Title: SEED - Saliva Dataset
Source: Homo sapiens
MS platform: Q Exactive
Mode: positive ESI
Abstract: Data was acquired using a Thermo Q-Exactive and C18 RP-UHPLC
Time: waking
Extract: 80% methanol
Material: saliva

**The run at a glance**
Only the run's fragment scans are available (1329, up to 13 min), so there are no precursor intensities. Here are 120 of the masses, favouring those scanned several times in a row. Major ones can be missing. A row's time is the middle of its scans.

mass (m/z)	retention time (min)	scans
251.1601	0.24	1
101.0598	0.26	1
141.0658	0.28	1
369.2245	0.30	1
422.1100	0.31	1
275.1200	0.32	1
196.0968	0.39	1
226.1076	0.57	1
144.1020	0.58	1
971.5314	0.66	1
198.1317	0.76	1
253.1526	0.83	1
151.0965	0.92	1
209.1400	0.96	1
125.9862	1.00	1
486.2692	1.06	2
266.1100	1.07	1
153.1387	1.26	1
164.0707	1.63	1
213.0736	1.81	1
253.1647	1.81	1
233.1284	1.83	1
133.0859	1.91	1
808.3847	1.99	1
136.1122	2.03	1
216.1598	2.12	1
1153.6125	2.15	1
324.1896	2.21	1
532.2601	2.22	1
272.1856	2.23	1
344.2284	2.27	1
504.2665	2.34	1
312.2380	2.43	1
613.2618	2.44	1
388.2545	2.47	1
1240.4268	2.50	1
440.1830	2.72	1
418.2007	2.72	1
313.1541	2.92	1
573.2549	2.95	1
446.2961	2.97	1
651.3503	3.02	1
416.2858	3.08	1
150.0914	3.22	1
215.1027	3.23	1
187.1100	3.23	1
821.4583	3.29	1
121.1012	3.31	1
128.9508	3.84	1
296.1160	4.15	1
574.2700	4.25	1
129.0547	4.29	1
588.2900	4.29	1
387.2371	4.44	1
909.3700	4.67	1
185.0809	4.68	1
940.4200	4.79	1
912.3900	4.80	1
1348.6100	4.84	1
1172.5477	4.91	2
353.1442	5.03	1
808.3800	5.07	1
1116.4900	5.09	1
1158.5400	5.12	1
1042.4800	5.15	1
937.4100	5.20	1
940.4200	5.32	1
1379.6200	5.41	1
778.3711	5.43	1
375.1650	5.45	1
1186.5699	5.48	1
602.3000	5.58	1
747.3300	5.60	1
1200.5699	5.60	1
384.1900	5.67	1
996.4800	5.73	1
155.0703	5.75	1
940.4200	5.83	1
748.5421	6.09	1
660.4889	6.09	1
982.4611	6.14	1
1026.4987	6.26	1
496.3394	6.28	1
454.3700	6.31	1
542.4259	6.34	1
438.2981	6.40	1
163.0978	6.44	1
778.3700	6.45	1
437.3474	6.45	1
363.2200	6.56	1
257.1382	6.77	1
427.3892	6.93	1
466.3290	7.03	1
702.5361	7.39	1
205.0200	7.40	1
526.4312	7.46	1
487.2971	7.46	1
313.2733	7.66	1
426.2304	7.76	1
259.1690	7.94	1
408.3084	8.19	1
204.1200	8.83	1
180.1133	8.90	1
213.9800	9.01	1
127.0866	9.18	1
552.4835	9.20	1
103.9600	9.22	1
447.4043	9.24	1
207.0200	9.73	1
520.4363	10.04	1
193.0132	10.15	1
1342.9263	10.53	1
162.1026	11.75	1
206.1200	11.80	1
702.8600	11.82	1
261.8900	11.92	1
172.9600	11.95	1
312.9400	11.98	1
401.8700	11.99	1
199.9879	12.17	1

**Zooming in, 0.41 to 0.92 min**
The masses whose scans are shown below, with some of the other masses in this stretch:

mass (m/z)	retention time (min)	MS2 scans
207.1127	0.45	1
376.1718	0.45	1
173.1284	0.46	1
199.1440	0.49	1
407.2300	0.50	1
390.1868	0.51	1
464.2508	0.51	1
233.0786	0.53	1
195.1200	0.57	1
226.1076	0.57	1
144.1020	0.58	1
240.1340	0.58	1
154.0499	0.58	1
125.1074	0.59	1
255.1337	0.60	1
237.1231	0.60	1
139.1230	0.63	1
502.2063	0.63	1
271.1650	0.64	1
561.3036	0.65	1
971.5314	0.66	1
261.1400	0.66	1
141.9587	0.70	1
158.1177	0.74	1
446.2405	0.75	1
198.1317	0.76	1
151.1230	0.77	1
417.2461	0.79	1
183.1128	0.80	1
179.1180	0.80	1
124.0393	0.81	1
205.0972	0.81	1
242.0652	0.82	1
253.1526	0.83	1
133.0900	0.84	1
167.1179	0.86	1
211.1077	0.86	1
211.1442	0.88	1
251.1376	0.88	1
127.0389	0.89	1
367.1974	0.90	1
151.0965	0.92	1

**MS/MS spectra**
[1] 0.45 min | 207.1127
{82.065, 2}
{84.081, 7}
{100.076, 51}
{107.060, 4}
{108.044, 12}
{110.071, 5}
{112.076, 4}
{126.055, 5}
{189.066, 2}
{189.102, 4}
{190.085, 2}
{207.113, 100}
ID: Composition C11H15N2O2+; not identified further. Confidence 1.00.
Peak formulas, by exact mass: m/z 82.065 C5H8N+ | m/z 84.081 C5H10N+ | m/z 100.076 C5H10NO+ | m/z 107.060 C6H7N2+ | m/z 108.044 C6H6NO+ (loss of C5H9NO) | m/z 112.076 C6H10NO+ (loss of C5H5NO) | m/z 126.055 C6H8NO2+ (loss of C5H7N) | m/z 189.102 C11H13N2O+ (loss of H2O) | m/z 207.113 precursor

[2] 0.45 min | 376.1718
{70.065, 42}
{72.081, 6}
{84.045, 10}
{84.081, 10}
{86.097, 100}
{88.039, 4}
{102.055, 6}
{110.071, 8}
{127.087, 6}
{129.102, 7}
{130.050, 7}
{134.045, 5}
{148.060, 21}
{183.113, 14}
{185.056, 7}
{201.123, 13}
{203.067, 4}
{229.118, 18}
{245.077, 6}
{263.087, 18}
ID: [M+H]+ of C15H25N3O8; a weak lead is Ile-Asp-Glu, CCC(C)C(N)C(=O)NC(CC(=O)O)C(=O)NC(CCC(=O)O)C(=O)O or something close to it. Confidence 0.52. Likely class: Polypeptides.
Peak formulas, by exact mass: m/z 70.065 C4H8N+ | m/z 72.081 C4H10N+ | m/z 84.045 C4H6NO+ | m/z 84.081 C5H10N+ | m/z 86.097 C5H12N+ | m/z 88.039 C3H6NO2+ | m/z 102.055 C4H8NO2+ | m/z 110.071 C5H8N3+ | m/z 127.087 C6H11N2O+ | m/z 129.102 C6H13N2O+ | m/z 130.050 C5H8NO3+ | m/z 134.045 C4H8NO4+ | m/z 148.060 C5H10NO4+ | m/z 183.113 C9H15N2O2+ | m/z 185.056 C7H9N2O4+ | m/z 201.123 C9H17N2O3+ | m/z 203.067 C7H11N2O5+ | m/z 229.118 C10H17N2O4+ | m/z 245.077 C9H13N2O6+ | m/z 263.087 C9H15N2O7+
Candidates for C15H25N3O8 [M+H]+, with the chance of each: Ile-Asp-Glu, CCC(C)C(N)C(=O)NC(CC(=O)O)C(=O)NC(CCC(=O)O)C(=O)O: 38% | Leu-Asp-Glu, CC(C)CC(N)C(=O)NC(CC(=O)O)C(=O)NC(CCC(=O)O)C(=O)O: 5% | none of these: 57%

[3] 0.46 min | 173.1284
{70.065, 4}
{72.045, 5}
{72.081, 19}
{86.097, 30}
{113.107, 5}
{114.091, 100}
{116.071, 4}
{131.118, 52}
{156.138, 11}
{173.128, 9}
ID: Neutral formula C8H16N2O2 ([M+H]+); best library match N-(4-acetamidobutyl)acetamide, SMILES CC(=O)NCCCCNC(C)=O. Belongs to Organic acids and derivatives > Carboxylic acids and derivatives.
Peak formulas, by exact mass: m/z 70.065 C4H8N+ | m/z 72.045 C3H6NO+ | m/z 72.081 C4H10N+ | m/z 86.097 C5H12N+ (loss of C3H5NO2) | m/z 113.107 C6H13N2+ (loss of C2H4O2) | m/z 114.091 C6H12NO+ (loss of C2H5NO) | m/z 131.118 C6H15N2O+ (loss of C2H2O) | m/z 173.128 precursor

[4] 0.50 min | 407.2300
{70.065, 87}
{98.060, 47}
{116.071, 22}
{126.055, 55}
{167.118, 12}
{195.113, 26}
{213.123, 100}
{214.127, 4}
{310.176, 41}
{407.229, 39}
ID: Likely formula C20H30N4O5 ([M+H]+, ion C20H31N4O5+). Confidence 0.98.
Peak formulas, by exact mass: m/z 70.065 C4H8N+ | m/z 98.060 C5H8NO+ | m/z 116.071 C5H10NO2+ | m/z 126.055 C6H8NO2+ | m/z 167.118 C9H15N2O+ | m/z 195.113 C10H15N2O2+ | m/z 213.123 C10H17N2O3+ | m/z 310.176 C15H24N3O4+ (loss of C5H7NO) | m/z 407.229 precursor
Candidates for C20H30N4O5 [M+H]+, with the chance of each: O=C(O)C1CCCN1C(=O)C1CCCN1C(=O)C1CCCN1C(=O)C1CCCN1 (in silico): 22% | O=C(OC(=O)C1CCCN1C(=O)C1CCCN1)C1CCCN1C(=O)C1CCCN1: 4% | none of these: 74%

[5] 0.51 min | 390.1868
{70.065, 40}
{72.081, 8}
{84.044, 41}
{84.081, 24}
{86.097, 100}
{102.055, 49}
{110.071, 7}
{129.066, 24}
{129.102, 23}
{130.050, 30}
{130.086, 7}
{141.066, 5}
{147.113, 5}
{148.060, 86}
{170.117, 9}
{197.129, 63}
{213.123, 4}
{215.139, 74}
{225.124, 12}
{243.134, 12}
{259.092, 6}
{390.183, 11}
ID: [M+H]+ of C16H27N3O8; a weak lead is Leu-Glu-Glu, CC(C)CC(N)C(=O)NC(CCC(=O)O)C(=O)NC(CCC(=O)O)C(=O)O or something close to it. Confidence 0.52. Likely class: Polypeptides.
Peak formulas, by exact mass: m/z 70.065 C4H8N+ | m/z 72.081 C4H10N+ | m/z 84.044 C4H6NO+ | m/z 84.081 C5H10N+ | m/z 86.097 C5H12N+ | m/z 102.055 C4H8NO2+ | m/z 110.071 C5H8N3+ | m/z 129.066 C5H9N2O2+ | m/z 129.102 C6H13N2O+ | m/z 130.050 C5H8NO3+ | m/z 130.086 C6H12NO2+ | m/z 141.066 C6H9N2O2+ | m/z 147.113 C6H15N2O2+ | m/z 148.060 C5H10NO4+ | m/z 170.117 C9H16NO2+ | m/z 197.129 C10H17N2O2+ | m/z 213.123 C10H17N2O3+ | m/z 215.139 C10H19N2O3+ | m/z 225.124 C11H17N2O3+ | m/z 243.134 C11H19N2O4+ | m/z 259.092 C10H15N2O6+ | m/z 390.183 precursor
Candidates for C16H27N3O8 [M+H]+, with the chance of each: Leu-Glu-Glu, CC(C)CC(N)C(=O)NC(CCC(=O)O)C(=O)NC(CCC(=O)O)C(=O)O: 40% | Ile-Glu-Glu, CCC(C)C(N)C(=O)NC(CCC(=O)O)C(=O)NC(CCC(=O)O)C(=O)O: 6% | none of these: 54%

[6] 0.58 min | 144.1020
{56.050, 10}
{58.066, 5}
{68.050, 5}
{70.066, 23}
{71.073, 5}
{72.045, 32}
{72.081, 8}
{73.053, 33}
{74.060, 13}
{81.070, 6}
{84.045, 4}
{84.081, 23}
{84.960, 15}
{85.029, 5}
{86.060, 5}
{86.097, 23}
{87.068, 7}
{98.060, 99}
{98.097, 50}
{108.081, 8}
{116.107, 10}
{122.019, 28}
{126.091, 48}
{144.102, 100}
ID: Composition C7H14NO2+; not identified further. Confidence 0.96.
Peak formulas, by exact mass: m/z 56.050 C3H6N+ (loss of C4H8O2) | m/z 58.066 C3H8N+ (loss of C4H6O2) | m/z 68.050 C4H6N+ (loss of C3H8O2) | m/z 70.066 C4H8N+ (loss of C3H6O2) | m/z 72.045 C3H6NO+ (loss of C4H8O) | m/z 72.081 C4H10N+ (loss of C3H4O2) | m/z 74.060 C3H8NO+ (loss of C4H6O) | m/z 81.070 C6H9+ (loss of CH5NO2) | m/z 84.045 C4H6NO+ (loss of C3H8O) | m/z 84.081 C5H10N+ (loss of C2H4O2) | m/z 85.029 C4H5O2+ (loss of C3H9N) | m/z 86.060 C4H8NO+ (loss of C3H6O) | m/z 86.097 C5H12N+ (loss of C2H2O2) | m/z 98.060 C5H8NO+ (loss of C2H6O) | m/z 98.097 C6H12N+ (loss of CH2O2) | m/z 108.081 C7H10N+ (loss of 2 H2O) | m/z 116.107 C6H14NO+ (loss of CO) | m/z 126.091 C7H12NO+ (loss of H2O) | m/z 144.102 precursor

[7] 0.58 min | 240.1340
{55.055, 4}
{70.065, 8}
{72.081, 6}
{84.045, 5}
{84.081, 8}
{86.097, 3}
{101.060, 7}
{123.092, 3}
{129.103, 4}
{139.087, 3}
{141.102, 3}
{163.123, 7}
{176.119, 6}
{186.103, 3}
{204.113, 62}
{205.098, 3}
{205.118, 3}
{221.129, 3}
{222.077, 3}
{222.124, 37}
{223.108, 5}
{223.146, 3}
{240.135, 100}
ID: Likely formula C11H17N3O3 ([M+H]+, ion C11H18N3O3+). Confidence 0.93.
Peak formulas, by exact mass: m/z 55.055 C4H7+ | m/z 70.065 C4H8N+ | m/z 72.081 C4H10N+ | m/z 84.045 C4H6NO+ | m/z 84.081 C5H10N+ | m/z 86.097 C5H12N+ | m/z 101.060 C5H9O2+ | m/z 123.092 C7H11N2+ | m/z 129.103 C6H13N2O+ | m/z 139.087 C7H11N2O+ | m/z 141.102 C7H13N2O+ (loss of C4H5NO2) | m/z 163.123 C10H15N2+ (loss of CH3NO3) | m/z 176.119 C10H14N3+ (loss of CH2O2 + H2O) | m/z 186.103 C11H12N3+ (loss of 3 H2O) | m/z 204.113 C11H14N3O+ (loss of 2 H2O) | m/z 205.098 C11H13N2O2+ (loss of H2O + NH3) | m/z 222.124 C11H16N3O2+ (loss of H2O) | m/z 223.108 C11H15N2O3+ (loss of NH3) | m/z 240.135 precursor

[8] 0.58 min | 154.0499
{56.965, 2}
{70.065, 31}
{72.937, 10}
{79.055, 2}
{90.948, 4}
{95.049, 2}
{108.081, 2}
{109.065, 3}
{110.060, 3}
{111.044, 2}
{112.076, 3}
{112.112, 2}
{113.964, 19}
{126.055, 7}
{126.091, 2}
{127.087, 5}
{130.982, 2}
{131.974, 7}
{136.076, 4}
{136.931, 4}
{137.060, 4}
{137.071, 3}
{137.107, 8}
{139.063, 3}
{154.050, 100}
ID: Tentative composition C7H8NO3+.

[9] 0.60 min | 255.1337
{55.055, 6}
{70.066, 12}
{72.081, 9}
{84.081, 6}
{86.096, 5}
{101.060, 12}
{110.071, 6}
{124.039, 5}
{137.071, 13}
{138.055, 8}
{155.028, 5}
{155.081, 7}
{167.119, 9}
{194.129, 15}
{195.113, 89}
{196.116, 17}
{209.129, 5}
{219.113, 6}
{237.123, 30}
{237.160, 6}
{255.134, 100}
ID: Composition C12H19N2O4+; not identified further. Confidence 0.98.
Peak formulas, by exact mass: m/z 55.055 C4H7+ | m/z 70.066 C4H8N+ | m/z 72.081 C4H10N+ | m/z 84.081 C5H10N+ | m/z 86.096 C5H12N+ | m/z 101.060 C5H9O2+ | m/z 124.039 C6H6NO2+ | m/z 137.071 C7H9N2O+ | m/z 138.055 C7H8NO2+ | m/z 155.081 C7H11N2O2+ | m/z 167.119 C9H15N2O+ (loss of C3H4O3) | m/z 195.113 C10H15N2O2+ (loss of C2H4O2) | m/z 209.129 C11H17N2O2+ (loss of CH2O2) | m/z 219.113 C12H15N2O2+ (loss of 2 H2O) | m/z 237.123 C12H17N2O3+ (loss of H2O) | m/z 255.134 precursor

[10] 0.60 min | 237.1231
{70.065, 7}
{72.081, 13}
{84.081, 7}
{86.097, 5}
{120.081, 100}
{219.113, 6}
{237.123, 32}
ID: Composition C12H17N2O3+; not identified further. Confidence 0.99. Likely class: Carboxylic acids and derivatives.
Peak formulas, by exact mass: m/z 70.065 C4H8N+ | m/z 72.081 C4H10N+ | m/z 84.081 C5H10N+ | m/z 86.097 C5H12N+ | m/z 120.081 C8H10N+ | m/z 219.113 C12H15N2O2+ (loss of H2O) | m/z 237.123 precursor

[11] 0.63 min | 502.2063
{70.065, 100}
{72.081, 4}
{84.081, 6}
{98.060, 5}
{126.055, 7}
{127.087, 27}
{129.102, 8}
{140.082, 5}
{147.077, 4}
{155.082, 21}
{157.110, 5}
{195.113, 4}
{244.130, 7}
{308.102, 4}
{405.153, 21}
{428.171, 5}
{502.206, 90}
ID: Fragments with one fitting formula: 155.082 C7H11N2O2+, 129.102 C6H13N2O+, 127.087 C6H11N2O+, 126.055 C6H8NO2+, 98.060 C5H8NO+, 84.081 C5H10N+, 70.065 C4H8N+. Possible markers: 70.065 (proline immonium).

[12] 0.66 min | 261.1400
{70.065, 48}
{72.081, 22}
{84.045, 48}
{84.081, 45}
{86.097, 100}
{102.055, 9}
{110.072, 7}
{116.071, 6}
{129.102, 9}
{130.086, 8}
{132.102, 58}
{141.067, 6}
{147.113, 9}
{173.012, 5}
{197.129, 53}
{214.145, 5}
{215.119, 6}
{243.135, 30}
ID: Fragments with one fitting formula: 132.102 C6H14NO2+, 130.086 C6H12NO2+, 129.102 C6H13N2O+, 116.071 C5H10NO2+, 110.072 C5H8N3+, 86.097 C5H12N+, 84.081 C5H10N+, 84.045 C4H6NO+, 72.081 C4H10N+, 70.065 C4H8N+. Possible markers: 86.097 (leucine or isoleucine immonium), 84.081 (lysine or pipecolate immonium), 84.045 (glutamate or glutamine fragment).

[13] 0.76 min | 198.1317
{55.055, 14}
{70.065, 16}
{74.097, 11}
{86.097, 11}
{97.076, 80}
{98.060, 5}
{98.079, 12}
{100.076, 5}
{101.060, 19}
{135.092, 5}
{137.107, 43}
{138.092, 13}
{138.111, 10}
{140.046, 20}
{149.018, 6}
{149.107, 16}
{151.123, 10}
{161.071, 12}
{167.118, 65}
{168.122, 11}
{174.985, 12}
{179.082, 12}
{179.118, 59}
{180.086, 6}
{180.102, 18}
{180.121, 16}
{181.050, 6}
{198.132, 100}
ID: Tentative composition C10H17N2O2+. The selected precursor is its M+1 isotope peak. Confidence 0.79.

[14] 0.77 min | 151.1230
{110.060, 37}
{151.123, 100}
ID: Tentative composition C9H15N2+.

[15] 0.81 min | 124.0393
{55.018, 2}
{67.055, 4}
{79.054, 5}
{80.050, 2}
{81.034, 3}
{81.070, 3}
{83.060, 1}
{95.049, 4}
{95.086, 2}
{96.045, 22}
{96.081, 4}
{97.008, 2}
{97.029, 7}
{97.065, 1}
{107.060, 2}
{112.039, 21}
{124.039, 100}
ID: Tentative composition C6H6NO2+. Confidence 0.61.
Peak formulas, by exact mass: m/z 55.018 C3H3O+ (loss of C3H3NO) | m/z 80.050 C5H6N+ (loss of CO2) | m/z 81.034 C5H5O+ (loss of HNCO) | m/z 96.045 C5H6NO+ (loss of CO) | m/z 97.029 C5H5O2+ (loss of HCN) | m/z 124.039 precursor

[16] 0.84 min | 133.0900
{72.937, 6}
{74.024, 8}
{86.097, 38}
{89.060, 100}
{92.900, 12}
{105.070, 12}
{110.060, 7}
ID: Fragments with one fitting formula: 105.070 C8H9+.

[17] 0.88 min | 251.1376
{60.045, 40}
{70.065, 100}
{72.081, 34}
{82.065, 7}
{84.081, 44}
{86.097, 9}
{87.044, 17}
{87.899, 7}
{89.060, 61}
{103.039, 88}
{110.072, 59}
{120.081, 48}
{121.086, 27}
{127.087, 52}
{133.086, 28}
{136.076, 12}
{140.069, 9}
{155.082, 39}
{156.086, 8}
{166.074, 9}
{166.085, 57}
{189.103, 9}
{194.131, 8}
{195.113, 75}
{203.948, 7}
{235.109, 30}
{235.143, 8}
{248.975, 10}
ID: Fragments with one fitting formula: 155.082 C7H11N2O2+, 136.076 C8H10NO+, 133.086 C6H13O3+, 127.087 C6H11N2O+, 121.086 C5H13O3+, 120.081 C8H10N+, 103.039 C4H7O3+, 89.060 C4H9O2+, 87.044 C4H7O2+, 86.097 C5H12N+, 84.081 C5H10N+, 82.065 C5H8N+, 72.081 C4H10N+, 70.065 C4H8N+, 60.045 C2H6NO+. Possible markers: 133.086 (polyethylene glycol unit), 120.081 (phenylalanine immonium), 89.060 (polyethylene glycol unit).

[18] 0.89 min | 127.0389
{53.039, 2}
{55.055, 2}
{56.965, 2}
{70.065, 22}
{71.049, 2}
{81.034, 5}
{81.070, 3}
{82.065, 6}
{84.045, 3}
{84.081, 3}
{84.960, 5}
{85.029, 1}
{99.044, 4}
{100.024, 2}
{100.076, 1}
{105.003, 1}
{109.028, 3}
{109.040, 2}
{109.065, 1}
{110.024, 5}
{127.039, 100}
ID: Losses from the precursor: H2O to 109.028, CO to 99.044, CH2O2 to 81.034, C2H2O3 to 53.039. Fragments with one fitting formula: 109.028 C6H5O2+, 99.044 C5H7O2+, 81.034 C5H5O+, 71.049 C4H7O+, 55.055 C4H7+, 53.039 C4H5+.

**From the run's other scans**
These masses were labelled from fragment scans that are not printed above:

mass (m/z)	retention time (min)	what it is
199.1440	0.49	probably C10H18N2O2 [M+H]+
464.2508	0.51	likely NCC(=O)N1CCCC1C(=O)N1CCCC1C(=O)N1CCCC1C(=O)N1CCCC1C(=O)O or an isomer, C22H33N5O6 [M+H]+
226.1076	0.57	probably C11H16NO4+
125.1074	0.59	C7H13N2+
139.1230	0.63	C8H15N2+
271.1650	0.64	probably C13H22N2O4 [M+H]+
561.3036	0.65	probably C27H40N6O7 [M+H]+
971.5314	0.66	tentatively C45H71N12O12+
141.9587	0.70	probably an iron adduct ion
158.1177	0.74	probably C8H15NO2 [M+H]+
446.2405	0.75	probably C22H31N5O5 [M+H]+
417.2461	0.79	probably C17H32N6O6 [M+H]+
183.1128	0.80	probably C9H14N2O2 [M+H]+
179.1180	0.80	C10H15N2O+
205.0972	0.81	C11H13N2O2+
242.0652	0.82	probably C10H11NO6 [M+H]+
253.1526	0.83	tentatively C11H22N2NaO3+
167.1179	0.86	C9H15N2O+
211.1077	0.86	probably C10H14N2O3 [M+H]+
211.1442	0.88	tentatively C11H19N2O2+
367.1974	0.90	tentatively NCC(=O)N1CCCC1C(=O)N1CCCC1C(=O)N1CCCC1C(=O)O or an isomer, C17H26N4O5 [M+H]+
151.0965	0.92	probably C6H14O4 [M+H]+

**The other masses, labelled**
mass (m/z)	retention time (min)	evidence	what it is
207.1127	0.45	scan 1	C11H15N2O2+
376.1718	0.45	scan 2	tentatively Ile-Asp-Glu or an isomer, C15H25N3O8 [M+H]+
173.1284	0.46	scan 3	putatively N-(4-acetamidobutyl)acetamide, C8H16N2O2 [M+H]+
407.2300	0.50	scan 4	probably C20H30N4O5 [M+H]+
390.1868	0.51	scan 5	tentatively Leu-Glu-Glu or an isomer, C16H27N3O8 [M+H]+
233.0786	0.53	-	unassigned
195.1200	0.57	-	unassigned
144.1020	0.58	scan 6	C7H14NO2+
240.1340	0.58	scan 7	probably C11H17N3O3 [M+H]+
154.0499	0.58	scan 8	tentatively C7H8NO3+
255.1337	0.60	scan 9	C12H19N2O4+
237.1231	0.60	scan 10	C12H17N2O3+
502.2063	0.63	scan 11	unassigned
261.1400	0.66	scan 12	unassigned
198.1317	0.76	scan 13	perhaps an isotope peak of C10H17N2O2+
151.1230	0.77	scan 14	tentatively C9H15N2+
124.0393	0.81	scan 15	tentatively C6H6NO2+
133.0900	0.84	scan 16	unassigned
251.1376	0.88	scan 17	unassigned
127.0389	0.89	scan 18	unassigned